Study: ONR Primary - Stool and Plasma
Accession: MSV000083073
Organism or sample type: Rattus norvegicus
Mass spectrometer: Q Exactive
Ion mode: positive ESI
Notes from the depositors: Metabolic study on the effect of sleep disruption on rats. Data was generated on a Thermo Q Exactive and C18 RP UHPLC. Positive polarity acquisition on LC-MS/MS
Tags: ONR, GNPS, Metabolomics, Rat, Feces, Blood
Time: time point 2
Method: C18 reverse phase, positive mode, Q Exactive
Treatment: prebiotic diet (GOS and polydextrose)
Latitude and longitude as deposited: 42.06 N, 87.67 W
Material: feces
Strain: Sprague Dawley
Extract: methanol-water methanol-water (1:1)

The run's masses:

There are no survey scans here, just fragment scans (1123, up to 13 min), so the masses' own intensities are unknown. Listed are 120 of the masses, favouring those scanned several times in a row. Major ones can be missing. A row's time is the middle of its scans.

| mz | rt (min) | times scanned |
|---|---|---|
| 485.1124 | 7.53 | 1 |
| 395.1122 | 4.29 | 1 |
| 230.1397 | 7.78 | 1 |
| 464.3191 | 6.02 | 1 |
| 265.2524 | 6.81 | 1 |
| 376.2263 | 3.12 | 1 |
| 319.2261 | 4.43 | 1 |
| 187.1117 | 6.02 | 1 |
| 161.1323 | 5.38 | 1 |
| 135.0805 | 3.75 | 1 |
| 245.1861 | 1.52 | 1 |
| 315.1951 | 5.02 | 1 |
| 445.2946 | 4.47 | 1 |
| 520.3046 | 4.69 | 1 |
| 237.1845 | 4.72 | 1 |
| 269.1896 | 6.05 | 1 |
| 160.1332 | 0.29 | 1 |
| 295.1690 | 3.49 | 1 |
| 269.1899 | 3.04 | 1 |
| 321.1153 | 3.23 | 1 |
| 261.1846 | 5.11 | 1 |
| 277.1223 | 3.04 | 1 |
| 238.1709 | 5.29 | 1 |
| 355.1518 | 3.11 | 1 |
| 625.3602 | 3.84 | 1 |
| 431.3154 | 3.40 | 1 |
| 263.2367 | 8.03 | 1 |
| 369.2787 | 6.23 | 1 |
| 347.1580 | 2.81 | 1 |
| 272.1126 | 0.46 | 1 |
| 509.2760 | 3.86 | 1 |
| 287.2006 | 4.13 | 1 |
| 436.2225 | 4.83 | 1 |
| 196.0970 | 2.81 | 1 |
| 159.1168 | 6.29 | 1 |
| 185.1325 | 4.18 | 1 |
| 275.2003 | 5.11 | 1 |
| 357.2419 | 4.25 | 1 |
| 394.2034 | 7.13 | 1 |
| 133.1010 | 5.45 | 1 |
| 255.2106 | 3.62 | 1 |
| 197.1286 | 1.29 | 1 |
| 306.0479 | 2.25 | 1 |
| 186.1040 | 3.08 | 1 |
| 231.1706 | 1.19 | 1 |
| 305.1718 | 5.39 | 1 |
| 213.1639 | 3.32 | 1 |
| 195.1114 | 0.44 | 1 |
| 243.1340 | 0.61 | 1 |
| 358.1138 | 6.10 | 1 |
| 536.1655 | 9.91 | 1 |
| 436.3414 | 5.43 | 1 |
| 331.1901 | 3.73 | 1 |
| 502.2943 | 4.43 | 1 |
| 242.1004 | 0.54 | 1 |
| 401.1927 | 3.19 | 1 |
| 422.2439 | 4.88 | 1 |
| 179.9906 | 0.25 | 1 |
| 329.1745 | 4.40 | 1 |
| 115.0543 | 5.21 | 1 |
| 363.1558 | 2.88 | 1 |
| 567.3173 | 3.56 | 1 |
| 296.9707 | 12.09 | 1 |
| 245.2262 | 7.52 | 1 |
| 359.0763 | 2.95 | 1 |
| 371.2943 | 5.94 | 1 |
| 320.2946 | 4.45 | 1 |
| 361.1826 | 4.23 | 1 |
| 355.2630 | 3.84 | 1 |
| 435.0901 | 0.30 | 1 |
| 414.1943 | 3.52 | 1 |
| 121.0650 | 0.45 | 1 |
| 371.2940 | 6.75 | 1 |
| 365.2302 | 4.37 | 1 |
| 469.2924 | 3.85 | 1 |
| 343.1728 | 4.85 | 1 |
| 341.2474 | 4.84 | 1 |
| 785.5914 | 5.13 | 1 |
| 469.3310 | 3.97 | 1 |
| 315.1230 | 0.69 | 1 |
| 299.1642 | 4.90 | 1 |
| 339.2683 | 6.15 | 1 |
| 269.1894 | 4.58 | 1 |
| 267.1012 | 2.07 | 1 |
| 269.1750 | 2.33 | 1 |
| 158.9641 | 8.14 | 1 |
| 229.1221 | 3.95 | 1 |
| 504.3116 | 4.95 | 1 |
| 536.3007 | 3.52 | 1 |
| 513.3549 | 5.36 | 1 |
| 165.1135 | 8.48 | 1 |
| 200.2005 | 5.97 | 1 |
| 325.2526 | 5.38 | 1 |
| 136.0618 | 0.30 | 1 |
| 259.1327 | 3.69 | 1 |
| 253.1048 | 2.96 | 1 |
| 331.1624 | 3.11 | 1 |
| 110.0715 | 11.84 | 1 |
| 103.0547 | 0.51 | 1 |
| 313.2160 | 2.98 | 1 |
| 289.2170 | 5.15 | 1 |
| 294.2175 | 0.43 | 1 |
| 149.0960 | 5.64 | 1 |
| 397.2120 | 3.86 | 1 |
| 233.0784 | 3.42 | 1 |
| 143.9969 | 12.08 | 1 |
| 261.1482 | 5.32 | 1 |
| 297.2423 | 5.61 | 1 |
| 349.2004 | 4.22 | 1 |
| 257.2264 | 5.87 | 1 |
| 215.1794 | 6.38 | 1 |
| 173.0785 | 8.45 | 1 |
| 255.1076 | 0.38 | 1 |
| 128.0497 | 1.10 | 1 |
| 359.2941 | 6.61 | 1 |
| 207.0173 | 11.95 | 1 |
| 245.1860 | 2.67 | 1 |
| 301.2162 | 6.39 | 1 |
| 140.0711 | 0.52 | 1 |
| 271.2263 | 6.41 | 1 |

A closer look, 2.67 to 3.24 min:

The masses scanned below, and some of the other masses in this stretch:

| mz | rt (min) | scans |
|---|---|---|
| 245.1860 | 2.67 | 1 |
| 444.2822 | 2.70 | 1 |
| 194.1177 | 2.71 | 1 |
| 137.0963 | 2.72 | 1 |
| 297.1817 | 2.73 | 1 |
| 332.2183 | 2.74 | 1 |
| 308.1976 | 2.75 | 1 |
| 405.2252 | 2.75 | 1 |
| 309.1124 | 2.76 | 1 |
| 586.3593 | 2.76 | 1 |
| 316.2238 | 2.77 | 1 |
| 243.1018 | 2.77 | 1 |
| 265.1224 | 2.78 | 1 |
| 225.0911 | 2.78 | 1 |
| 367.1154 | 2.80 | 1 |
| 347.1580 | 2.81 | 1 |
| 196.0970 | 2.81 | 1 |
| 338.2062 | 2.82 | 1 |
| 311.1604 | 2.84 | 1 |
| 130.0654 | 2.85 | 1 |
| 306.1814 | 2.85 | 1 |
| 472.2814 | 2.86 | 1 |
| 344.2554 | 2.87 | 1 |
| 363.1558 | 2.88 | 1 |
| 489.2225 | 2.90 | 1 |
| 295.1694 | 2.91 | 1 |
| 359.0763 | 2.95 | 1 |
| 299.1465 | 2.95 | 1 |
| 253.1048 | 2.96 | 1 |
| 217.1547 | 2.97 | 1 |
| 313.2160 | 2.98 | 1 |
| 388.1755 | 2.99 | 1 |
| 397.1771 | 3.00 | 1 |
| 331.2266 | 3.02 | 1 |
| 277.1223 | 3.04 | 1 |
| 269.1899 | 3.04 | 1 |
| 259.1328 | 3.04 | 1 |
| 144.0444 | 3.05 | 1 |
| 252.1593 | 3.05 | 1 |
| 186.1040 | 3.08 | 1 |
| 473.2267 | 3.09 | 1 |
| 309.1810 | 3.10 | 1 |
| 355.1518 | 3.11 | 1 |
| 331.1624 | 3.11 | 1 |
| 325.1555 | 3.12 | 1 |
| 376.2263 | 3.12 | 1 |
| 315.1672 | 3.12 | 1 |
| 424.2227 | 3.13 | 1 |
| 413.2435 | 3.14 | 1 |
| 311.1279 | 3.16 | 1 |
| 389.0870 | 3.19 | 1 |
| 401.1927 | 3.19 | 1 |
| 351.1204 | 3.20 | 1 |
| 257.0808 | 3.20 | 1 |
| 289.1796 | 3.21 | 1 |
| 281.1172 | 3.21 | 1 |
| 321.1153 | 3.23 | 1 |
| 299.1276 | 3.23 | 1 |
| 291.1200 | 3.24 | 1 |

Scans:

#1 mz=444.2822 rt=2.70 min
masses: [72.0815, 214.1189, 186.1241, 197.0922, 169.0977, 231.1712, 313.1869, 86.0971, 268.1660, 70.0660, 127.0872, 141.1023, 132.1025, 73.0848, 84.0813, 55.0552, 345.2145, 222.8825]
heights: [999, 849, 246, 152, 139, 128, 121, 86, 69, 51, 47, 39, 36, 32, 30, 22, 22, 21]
Likely formula C20H37N5O6 ([M+H]+, ion C20H38N5O6+).
Assigned peaks: 70.0660 C4H8N+ | 72.0815 C4H10N+ | 86.0971 C5H12N+ | 127.0872 C6H11N2O+ | 169.0977 C8H13N2O2+ | 186.1241 C8H16N3O2+ | 197.0922 C9H13N2O3+ | 214.1189 C9H16N3O3+ | 231.1712 C11H23N2O3+ | 268.1660 C13H22N3O3+ | 313.1869 C14H25N4O4+

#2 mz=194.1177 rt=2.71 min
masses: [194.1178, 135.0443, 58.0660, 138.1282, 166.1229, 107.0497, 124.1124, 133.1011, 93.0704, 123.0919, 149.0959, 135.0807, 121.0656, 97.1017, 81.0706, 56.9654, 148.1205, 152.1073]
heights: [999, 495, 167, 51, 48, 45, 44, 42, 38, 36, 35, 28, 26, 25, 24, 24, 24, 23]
Tentatively (4-carboxyphenyl)methyl-trimethylazanium, C[N+](C)(C)Cc1ccc(C(=O)O)cc1 (C11H16NO2, [M]+).
Assigned peaks: 58.0660 C3H8N+ | 81.0706 C6H9+ | 93.0704 C7H9+ | 97.1017 C7H13+ | 107.0497 C7H7O+ | 121.0656 C8H9O+ | 124.1124 C8H14N+ | 133.1011 C10H13+ | 135.0443 C8H7O2+ | 135.0807 C9H11O+ | 138.1282 C9H16N+ | 149.0959 C10H13O+ | 152.1073 C9H14NO+ | 166.1229 C10H16NO+ | 194.1178 precursor
Ranked candidates for C11H16NO2 [M]+: (4-carboxyphenyl)methyl-trimethylazanium, C[N+](C)(C)Cc1ccc(C(=O)O)cc1: 51% | (3-carboxyphenyl)methyl-trimethylazanium, C[N+](C)(C)Cc1cccc(C(=O)O)c1: 6% | not listed: 43%

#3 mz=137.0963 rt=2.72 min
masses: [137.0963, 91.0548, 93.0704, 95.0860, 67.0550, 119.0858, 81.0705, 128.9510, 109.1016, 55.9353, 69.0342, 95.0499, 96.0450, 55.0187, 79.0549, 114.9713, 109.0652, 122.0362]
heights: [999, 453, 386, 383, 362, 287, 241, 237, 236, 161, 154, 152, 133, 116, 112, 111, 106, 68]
Likely formula C9H12O ([M+H]+, ion C9H13O+).
Assigned peaks: 55.0187 C3H3O+ | 67.0550 C5H7+ | 69.0342 C4H5O+ | 79.0549 C6H7+ | 81.0705 C6H9+ | 91.0548 C7H7+ | 93.0704 C7H9+ | 95.0499 C6H7O+ | 95.0860 C7H11+ | 109.0652 C7H9O+ | 109.1016 C8H13+ | 119.0858 C9H11+ | 137.0963 precursor

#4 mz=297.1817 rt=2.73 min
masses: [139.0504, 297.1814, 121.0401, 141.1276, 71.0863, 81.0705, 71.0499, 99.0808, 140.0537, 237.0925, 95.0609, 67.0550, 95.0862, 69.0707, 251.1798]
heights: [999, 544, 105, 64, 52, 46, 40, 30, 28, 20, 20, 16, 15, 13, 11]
Small ions: 141.1276 C9H17O+, 139.0504 C6H7N2O2+. Formula candidates: C15H25N2O4+ 0.45. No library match.

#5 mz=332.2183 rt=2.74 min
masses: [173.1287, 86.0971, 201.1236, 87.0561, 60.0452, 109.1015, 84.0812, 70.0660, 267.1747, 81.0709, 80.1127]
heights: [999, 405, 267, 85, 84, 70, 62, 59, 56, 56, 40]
Likely formula C15H29N3O5 ([M+H]+, ion C15H30N3O5+). Class: Carboxylic acids and derivatives.
Assigned peaks: 60.0452 C2H6NO+ | 70.0660 C4H8N+ | 81.0709 C6H9+ | 84.0812 C5H10N+ | 86.0971 C5H12N+ | 87.0561 C3H7N2O+ | 109.1015 C8H13+ | 173.1287 C8H17N2O2+ | 201.1236 C9H17N2O3+
Ranked candidates for C15H29N3O5 [M+H]+: Ser-Ile-Ile, CCC(C)C(NC(=O)C(NC(=O)C(N)CO)C(C)CC)C(=O)O: 16% | Ser-Ile-Leu, CCC(C)C(NC(=O)C(N)CO)C(=O)NC(CC(C)C)C(=O)O: 10% | Ser-Leu-Leu, CC(C)CC(NC(=O)C(CC(C)C)NC(=O)C(N)CO)C(=O)O: 4% | Ser-Leu-Ile, CCC(C)C(NC(=O)C(CC(C)C)NC(=O)C(N)CO)C(=O)O: 4% | not listed: 66%

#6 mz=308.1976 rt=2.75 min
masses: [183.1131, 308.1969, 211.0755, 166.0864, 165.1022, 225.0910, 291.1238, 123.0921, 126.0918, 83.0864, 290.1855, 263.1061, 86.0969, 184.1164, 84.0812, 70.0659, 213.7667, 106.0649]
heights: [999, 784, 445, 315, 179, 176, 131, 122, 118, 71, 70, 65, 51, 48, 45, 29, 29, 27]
Best ion formula, uncertain: C16H26N3O3+.
Assigned peaks: 83.0864 C6H11+ | 84.0812 C5H10N+ | 86.0969 C5H12N+ | 123.0921 C7H11N2+ | 126.0918 C7H12NO+ | 165.1022 C9H13N2O+ | 166.0864 C9H12NO2+ | 183.1131 C9H15N2O2+ | 308.1969 precursor

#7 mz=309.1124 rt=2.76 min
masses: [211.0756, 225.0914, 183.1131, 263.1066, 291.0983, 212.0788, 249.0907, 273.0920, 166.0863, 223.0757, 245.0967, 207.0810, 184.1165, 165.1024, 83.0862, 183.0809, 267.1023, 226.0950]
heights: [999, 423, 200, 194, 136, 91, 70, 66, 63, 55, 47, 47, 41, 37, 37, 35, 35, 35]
Composition C19H17O4+; not identified further.
Assigned peaks: 207.0810 C15H11O+ | 211.0756 C14H11O2+ | 223.0757 C15H11O2+ | 225.0914 C15H13O2+ | 245.0967 C18H13O+ | 249.0907 C17H13O2+ | 263.1066 C18H15O2+ | 273.0920 C19H13O2+

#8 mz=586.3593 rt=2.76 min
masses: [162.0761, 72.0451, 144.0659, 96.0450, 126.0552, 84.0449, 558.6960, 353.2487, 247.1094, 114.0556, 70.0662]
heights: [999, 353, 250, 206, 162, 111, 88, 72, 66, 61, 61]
Small ions: 144.0659 C6H10NO3+, 126.0552 C6H8NO2+, 114.0556 C5H8NO2+, 96.0450 C5H6NO+, 84.0449 C4H6NO+, 72.0451 C3H6NO+. No formula scored well. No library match.

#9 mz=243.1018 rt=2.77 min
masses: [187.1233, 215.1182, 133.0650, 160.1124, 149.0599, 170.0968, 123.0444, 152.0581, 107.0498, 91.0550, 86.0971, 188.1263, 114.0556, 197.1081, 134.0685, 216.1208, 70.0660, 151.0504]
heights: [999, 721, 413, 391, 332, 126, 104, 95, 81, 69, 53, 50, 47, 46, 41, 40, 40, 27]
Best ion formula, uncertain: C15H15O3+. Much of the strong signal is not assigned to this ion.

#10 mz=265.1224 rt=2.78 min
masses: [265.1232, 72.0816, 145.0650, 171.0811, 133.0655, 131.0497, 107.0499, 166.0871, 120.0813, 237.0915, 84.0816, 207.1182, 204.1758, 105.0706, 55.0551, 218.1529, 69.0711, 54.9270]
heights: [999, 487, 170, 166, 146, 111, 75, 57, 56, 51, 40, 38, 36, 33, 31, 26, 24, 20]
Precursor loses C2H4 to 237.0915. Small ions: 120.0813 C8H10N+, 107.0499 C7H7O+, 105.0706 C8H9+. No formula scored well. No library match.

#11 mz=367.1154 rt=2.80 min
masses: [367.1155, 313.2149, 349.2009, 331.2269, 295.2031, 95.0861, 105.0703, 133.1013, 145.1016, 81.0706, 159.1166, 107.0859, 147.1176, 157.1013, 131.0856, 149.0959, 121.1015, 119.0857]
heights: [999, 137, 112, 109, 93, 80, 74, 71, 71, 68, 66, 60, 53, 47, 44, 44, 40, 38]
Small ions: 159.1166 C12H15+, 157.1013 C12H13+, 147.1176 C11H15+, 145.1016 C11H13+, 133.1013 C10H13+, 131.0856 C10H11+, 121.1015 C9H13+, 119.0857 C9H11+, 107.0859 C8H11+, 105.0703 C8H9+, 95.0861 C7H11+, 81.0706 C6H9+. No formula scored well. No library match.

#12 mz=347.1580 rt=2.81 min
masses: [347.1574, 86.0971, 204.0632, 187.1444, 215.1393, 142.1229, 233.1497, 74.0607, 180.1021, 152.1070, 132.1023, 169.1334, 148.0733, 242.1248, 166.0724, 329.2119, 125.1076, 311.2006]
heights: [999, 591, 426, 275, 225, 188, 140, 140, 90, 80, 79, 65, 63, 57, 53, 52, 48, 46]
Small ions: 166.0724 C6H8N5O+, 152.1070 C9H14NO+, 142.1229 C8H16NO+, 132.1023 C6H14NO2+, 125.1076 C7H13N2+, 86.0971 C5H12N+, 74.0607 C3H8NO+. Possible markers: 86.0971 (leucine or isoleucine immonium). No formula scored well. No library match.

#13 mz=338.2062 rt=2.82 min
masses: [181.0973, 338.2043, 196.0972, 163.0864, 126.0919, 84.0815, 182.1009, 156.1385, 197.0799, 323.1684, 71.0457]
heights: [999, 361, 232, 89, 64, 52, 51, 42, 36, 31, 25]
Small ions: 126.0919 C7H12NO+, 84.0815 C5H10N+. Formula candidates: C17H28N3O4+ 0.23. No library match.

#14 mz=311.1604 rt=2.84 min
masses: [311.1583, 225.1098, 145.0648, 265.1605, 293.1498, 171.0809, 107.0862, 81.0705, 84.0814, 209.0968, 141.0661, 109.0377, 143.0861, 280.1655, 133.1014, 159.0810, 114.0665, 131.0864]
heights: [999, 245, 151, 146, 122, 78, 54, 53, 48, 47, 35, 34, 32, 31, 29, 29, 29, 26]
Precursor loses H2O to 293.1498. Small ions: 143.0861 C11H11+, 141.0661 C6H9N2O2+, 133.1014 C10H13+, 114.0665 C4H8N3O+, 107.0862 C8H11+, 84.0814 C5H10N+, 81.0705 C6H9+. Possible markers: 84.0814 (lysine or pipecolate immonium). No formula scored well. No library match.

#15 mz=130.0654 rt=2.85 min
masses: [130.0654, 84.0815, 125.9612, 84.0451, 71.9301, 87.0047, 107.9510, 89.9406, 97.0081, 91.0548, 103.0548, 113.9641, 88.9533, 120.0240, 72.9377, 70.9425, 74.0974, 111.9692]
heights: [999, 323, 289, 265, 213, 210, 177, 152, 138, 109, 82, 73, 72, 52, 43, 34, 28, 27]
Best ion formula, uncertain: C9H8N+. A better scan would help confirm this. Much of the strong signal is not assigned to this ion.

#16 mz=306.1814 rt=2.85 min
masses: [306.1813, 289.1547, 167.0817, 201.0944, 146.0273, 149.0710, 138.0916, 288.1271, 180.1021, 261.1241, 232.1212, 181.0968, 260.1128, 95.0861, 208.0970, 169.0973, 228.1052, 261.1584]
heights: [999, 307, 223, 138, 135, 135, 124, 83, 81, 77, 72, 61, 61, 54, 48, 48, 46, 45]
Best ion formula, uncertain: C16H24N3O3+. A better scan would help confirm this.
Assigned peaks: 95.0861 C7H11+ | 138.0916 C8H12NO+ | 149.0710 C8H9N2O+ | 167.0817 C8H11N2O2+ | 169.0973 C8H13N2O2+ | 180.1021 C10H14NO2+ | 181.0968 C9H13N2O2+ | 208.0970 C11H14NO3+ | 232.1212 C13H16N2O2+• | 261.1241 C14H17N2O3+ | 289.1547 C16H21N2O3+ | 306.1813 precursor

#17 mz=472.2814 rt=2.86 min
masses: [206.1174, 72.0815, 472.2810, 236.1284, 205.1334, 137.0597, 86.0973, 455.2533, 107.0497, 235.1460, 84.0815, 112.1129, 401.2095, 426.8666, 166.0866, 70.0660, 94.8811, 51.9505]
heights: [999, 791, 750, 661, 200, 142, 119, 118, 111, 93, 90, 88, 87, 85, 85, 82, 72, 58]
Best ion formula, uncertain: C26H38N3O5+.
Assigned peaks: 70.0660 C4H8N+ | 72.0815 C4H10N+ | 84.0815 C5H10N+ | 86.0973 C5H12N+ | 107.0497 C7H7O+ | 112.1129 C7H14N+ | 137.0597 C8H9O2+ | 166.0866 C9H12NO2+ | 205.1334 C12H17N2O+ | 206.1174 C12H16NO2+ | 236.1284 C13H18NO3+ | 455.2533 C26H35N2O5+ | 472.2810 precursor
Ranked candidates for C26H37N3O5 [M+H]+: COc1cc(CCC(=O)NCCCCNCCCNC(=O)CCc2ccc(O)cc2)ccc1O (in silico): 11% | not listed: 89%

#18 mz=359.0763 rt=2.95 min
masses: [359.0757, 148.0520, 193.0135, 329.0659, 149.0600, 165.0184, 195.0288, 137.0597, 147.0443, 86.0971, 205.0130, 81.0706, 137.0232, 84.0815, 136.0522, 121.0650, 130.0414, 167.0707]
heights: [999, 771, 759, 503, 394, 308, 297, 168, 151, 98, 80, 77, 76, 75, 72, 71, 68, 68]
C18H15O8+ fits the precursor's mass; [M+H]+ of C18H14O8. Structure not assigned.
Assigned peaks: 81.0706 C6H9+ | 121.0650 C8H9O+ | 137.0232 C7H5O3+ | 137.0597 C8H9O2+ | 147.0443 C9H7O2+ | 148.0520 C9H8O2+• | 149.0600 C9H9O2+ | 165.0184 C8H5O4+ | 193.0135 C9H5O5+ | 195.0288 C9H7O5+ | 329.0659 C17H13O7+ | 359.0757 precursor

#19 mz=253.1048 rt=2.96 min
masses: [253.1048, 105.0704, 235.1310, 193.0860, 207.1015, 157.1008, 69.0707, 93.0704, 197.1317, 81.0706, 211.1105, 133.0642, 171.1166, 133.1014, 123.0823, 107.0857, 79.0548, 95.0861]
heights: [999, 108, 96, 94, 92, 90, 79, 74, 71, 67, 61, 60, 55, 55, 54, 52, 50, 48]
Composition C11H18NaO5+; not identified further. Another ion of the same compound would help confirm this.
Assigned peaks: 69.0707 C5H9+ | 79.0548 C6H7+ | 81.0706 C6H9+ | 93.0704 C7H9+ | 95.0861 C7H11+ | 105.0704 C8H9+ | 107.0857 C8H11+ | 133.0642 C9H9O+ | 133.1014 C10H13+ | 193.0860 C11H13O3+ | 253.1048 precursor

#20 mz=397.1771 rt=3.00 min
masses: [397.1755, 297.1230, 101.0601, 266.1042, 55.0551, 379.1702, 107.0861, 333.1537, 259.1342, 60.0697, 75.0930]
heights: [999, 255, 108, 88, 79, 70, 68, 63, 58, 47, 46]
Small ions: 107.0861 C8H11+, 101.0601 C5H9O2+. No formula scored well. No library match.

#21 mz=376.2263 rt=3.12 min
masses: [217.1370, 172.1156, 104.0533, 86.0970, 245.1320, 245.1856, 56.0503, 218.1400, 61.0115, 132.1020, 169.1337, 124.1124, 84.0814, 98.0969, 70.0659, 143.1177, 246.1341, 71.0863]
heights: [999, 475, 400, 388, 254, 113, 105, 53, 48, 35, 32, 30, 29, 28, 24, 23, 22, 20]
Composition C17H34N3O4S+; not identified further. Class: Carboxylic acids and derivatives.
Assigned peaks: 56.0503 C3H6N+ | 61.0115 C2H5S+ | 86.0970 C5H12N+ | 104.0533 C4H10NS+ | 172.1156 C9H18NS+ | 217.1370 C10H21N2OS+ | 245.1320 C11H21N2O2S+ | 245.1856 C12H25N2O3+

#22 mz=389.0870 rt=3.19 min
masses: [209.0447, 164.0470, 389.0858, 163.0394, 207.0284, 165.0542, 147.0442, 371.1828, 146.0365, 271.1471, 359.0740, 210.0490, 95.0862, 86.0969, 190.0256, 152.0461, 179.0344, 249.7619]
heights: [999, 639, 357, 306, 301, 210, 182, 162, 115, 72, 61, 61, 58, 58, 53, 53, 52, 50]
Likely formula C19H16O9 ([M+H]+, ion C19H17O9+). Class: Coumarinolignans.
Assigned peaks: 95.0862 C7H11+ | 146.0365 C9H6O2+• | 147.0442 C9H7O2+ | 163.0394 C9H7O3+ | 164.0470 C9H8O3+• | 165.0542 C9H9O3+ | 179.0344 C9H7O4+ | 207.0284 C10H7O5+ | 209.0447 C10H9O5+ | 389.0858 precursor
Ranked candidates for C19H16O9 [M+H]+: COc1cc2ccc(=O)oc2c2c1OC(CO)C(c1cc(O)c(O)c(O)c1)O2 (in silico): 9% | COc1cc2ccc(=O)oc2c2c1OC(c1cc(O)c(O)c(O)c1)C(CO)O2 (in silico): 6% | not listed: 85%

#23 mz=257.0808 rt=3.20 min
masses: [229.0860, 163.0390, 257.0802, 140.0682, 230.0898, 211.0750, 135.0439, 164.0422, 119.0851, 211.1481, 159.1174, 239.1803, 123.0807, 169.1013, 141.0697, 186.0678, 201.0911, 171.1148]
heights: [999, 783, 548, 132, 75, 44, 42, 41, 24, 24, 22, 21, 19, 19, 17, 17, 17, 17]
Likely formula C15H12O4 ([M+H]+, ion C15H13O4+).
Assigned peaks: 135.0439 C8H7O2+ | 163.0390 C9H7O3+ | 211.0750 C14H11O2+ | 229.0860 C14H13O3+ | 257.0802 precursor

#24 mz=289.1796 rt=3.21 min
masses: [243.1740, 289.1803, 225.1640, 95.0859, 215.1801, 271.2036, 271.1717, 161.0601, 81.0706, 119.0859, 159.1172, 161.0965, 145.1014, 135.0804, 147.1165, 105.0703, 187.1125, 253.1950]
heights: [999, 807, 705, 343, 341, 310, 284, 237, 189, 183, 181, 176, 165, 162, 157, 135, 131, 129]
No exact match. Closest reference: 7-hydroxy-1,4a-dimethyl-9-oxo-7-propan-2-yl-2,3,4,4b,5,6,10,10a-octahydrophenanthrene-1-carboxylic acid, CC(C)C1(O)C=C2C(=O)CC3C(C)(C(=O)O)CCCC3(C)C2CC1 ([M+H-H2O]+ 317.2111), shifted by -28.0313 (-C2H4). That gives C18H25O3+. Treat the relationship as a lead only.
Assigned peaks: 81.0706 C6H9+ | 95.0859 C7H11+ | 105.0703 C8H9+ | 119.0859 C9H11+ | 135.0804 C9H11O+ | 145.1014 C11H13+ | 147.1165 C11H15+ | 159.1172 C12H15+ | 161.0965 C11H13O+ | 187.1125 C13H15O+ | 215.1801 C16H23+ | 225.1640 C17H21+ | 243.1740 C17H23O+ | 289.1803 precursor

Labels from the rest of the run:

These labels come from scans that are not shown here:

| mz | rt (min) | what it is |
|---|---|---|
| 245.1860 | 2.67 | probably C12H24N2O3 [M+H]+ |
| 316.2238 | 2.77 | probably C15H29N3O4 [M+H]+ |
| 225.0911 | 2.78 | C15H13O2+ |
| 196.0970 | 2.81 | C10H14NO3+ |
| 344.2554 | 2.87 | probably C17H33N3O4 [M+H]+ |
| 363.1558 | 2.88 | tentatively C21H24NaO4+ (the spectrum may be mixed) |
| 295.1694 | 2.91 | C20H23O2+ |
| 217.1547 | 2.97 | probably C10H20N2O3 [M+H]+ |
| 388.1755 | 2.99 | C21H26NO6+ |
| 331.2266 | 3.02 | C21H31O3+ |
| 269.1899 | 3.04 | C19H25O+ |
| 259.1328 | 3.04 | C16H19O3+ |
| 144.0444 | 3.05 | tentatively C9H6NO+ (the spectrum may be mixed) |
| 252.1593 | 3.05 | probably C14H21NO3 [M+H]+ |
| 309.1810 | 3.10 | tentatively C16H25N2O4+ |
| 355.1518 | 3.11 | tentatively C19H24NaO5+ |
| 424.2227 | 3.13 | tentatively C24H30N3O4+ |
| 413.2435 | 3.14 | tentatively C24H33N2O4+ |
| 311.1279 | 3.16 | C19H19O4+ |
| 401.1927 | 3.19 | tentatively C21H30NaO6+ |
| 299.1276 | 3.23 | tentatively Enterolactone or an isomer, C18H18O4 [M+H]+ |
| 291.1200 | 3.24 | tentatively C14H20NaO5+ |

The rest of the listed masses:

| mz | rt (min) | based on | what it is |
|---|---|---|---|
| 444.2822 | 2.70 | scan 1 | probably C20H37N5O6 [M+H]+ |
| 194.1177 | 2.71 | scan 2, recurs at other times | tentatively (4-carboxyphenyl)methyl-trimethylazanium, C11H16NO2 [M]+, usually a lab contaminant (perhaps background, or a peak's tail) |
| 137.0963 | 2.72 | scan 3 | probably C9H12O [M+H]+ |
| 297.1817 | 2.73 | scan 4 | unknown |
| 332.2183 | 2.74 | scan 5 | probably C15H29N3O5 [M+H]+ |
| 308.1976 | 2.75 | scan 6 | tentatively C16H26N3O3+ |
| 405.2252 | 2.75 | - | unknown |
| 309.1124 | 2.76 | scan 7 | C19H17O4+ |
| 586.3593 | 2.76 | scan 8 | unknown |
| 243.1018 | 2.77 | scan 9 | tentatively C15H15O3+ (the spectrum may be mixed) |
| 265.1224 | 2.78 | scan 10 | unknown |
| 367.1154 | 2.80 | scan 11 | unknown |
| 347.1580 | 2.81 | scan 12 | unknown |
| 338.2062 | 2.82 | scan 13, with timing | probably [M+Na]+ of the molecule that gives 316.2238 (C15H29N3O4) |
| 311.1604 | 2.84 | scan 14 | unknown |
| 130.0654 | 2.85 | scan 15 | tentatively C9H8N+ (the spectrum may be mixed) |
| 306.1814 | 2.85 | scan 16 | tentatively C16H24N3O3+ |
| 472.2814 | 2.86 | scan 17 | tentatively C26H38N3O5+ |
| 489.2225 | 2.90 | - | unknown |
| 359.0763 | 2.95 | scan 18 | probably C18H14O8 [M+H]+ |
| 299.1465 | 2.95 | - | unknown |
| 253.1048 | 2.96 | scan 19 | probably C11H18NaO5+ |
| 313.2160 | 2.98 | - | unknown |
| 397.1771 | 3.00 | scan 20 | unknown |
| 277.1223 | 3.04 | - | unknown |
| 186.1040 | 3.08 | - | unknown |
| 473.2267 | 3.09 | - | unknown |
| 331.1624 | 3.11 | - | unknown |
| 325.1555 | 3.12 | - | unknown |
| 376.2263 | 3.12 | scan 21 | C17H34N3O4S+ |
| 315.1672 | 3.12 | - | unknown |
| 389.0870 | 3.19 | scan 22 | probably C19H16O9 [M+H]+ |
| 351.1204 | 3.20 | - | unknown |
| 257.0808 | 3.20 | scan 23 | probably C15H12O4 [M+H]+ |
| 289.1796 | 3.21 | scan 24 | C18H25O3+ |
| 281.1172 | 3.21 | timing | probably [M+H-H2O]+ of the molecule that gives 299.1276 (tentatively Enterolactone or an isomer) |
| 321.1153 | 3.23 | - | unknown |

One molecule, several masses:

- At 2.77 min, 2 masses probably come from one molecule, C15H29N3O4: 316.2238 [M+H]+ and 338.2062 [M+Na]+.
- At 3.23 min, 2 masses probably come from one molecule, tentatively Enterolactone or an isomer (C18H18O4): 299.1276 [M+H]+ and 281.1172 [M+H-H2O]+.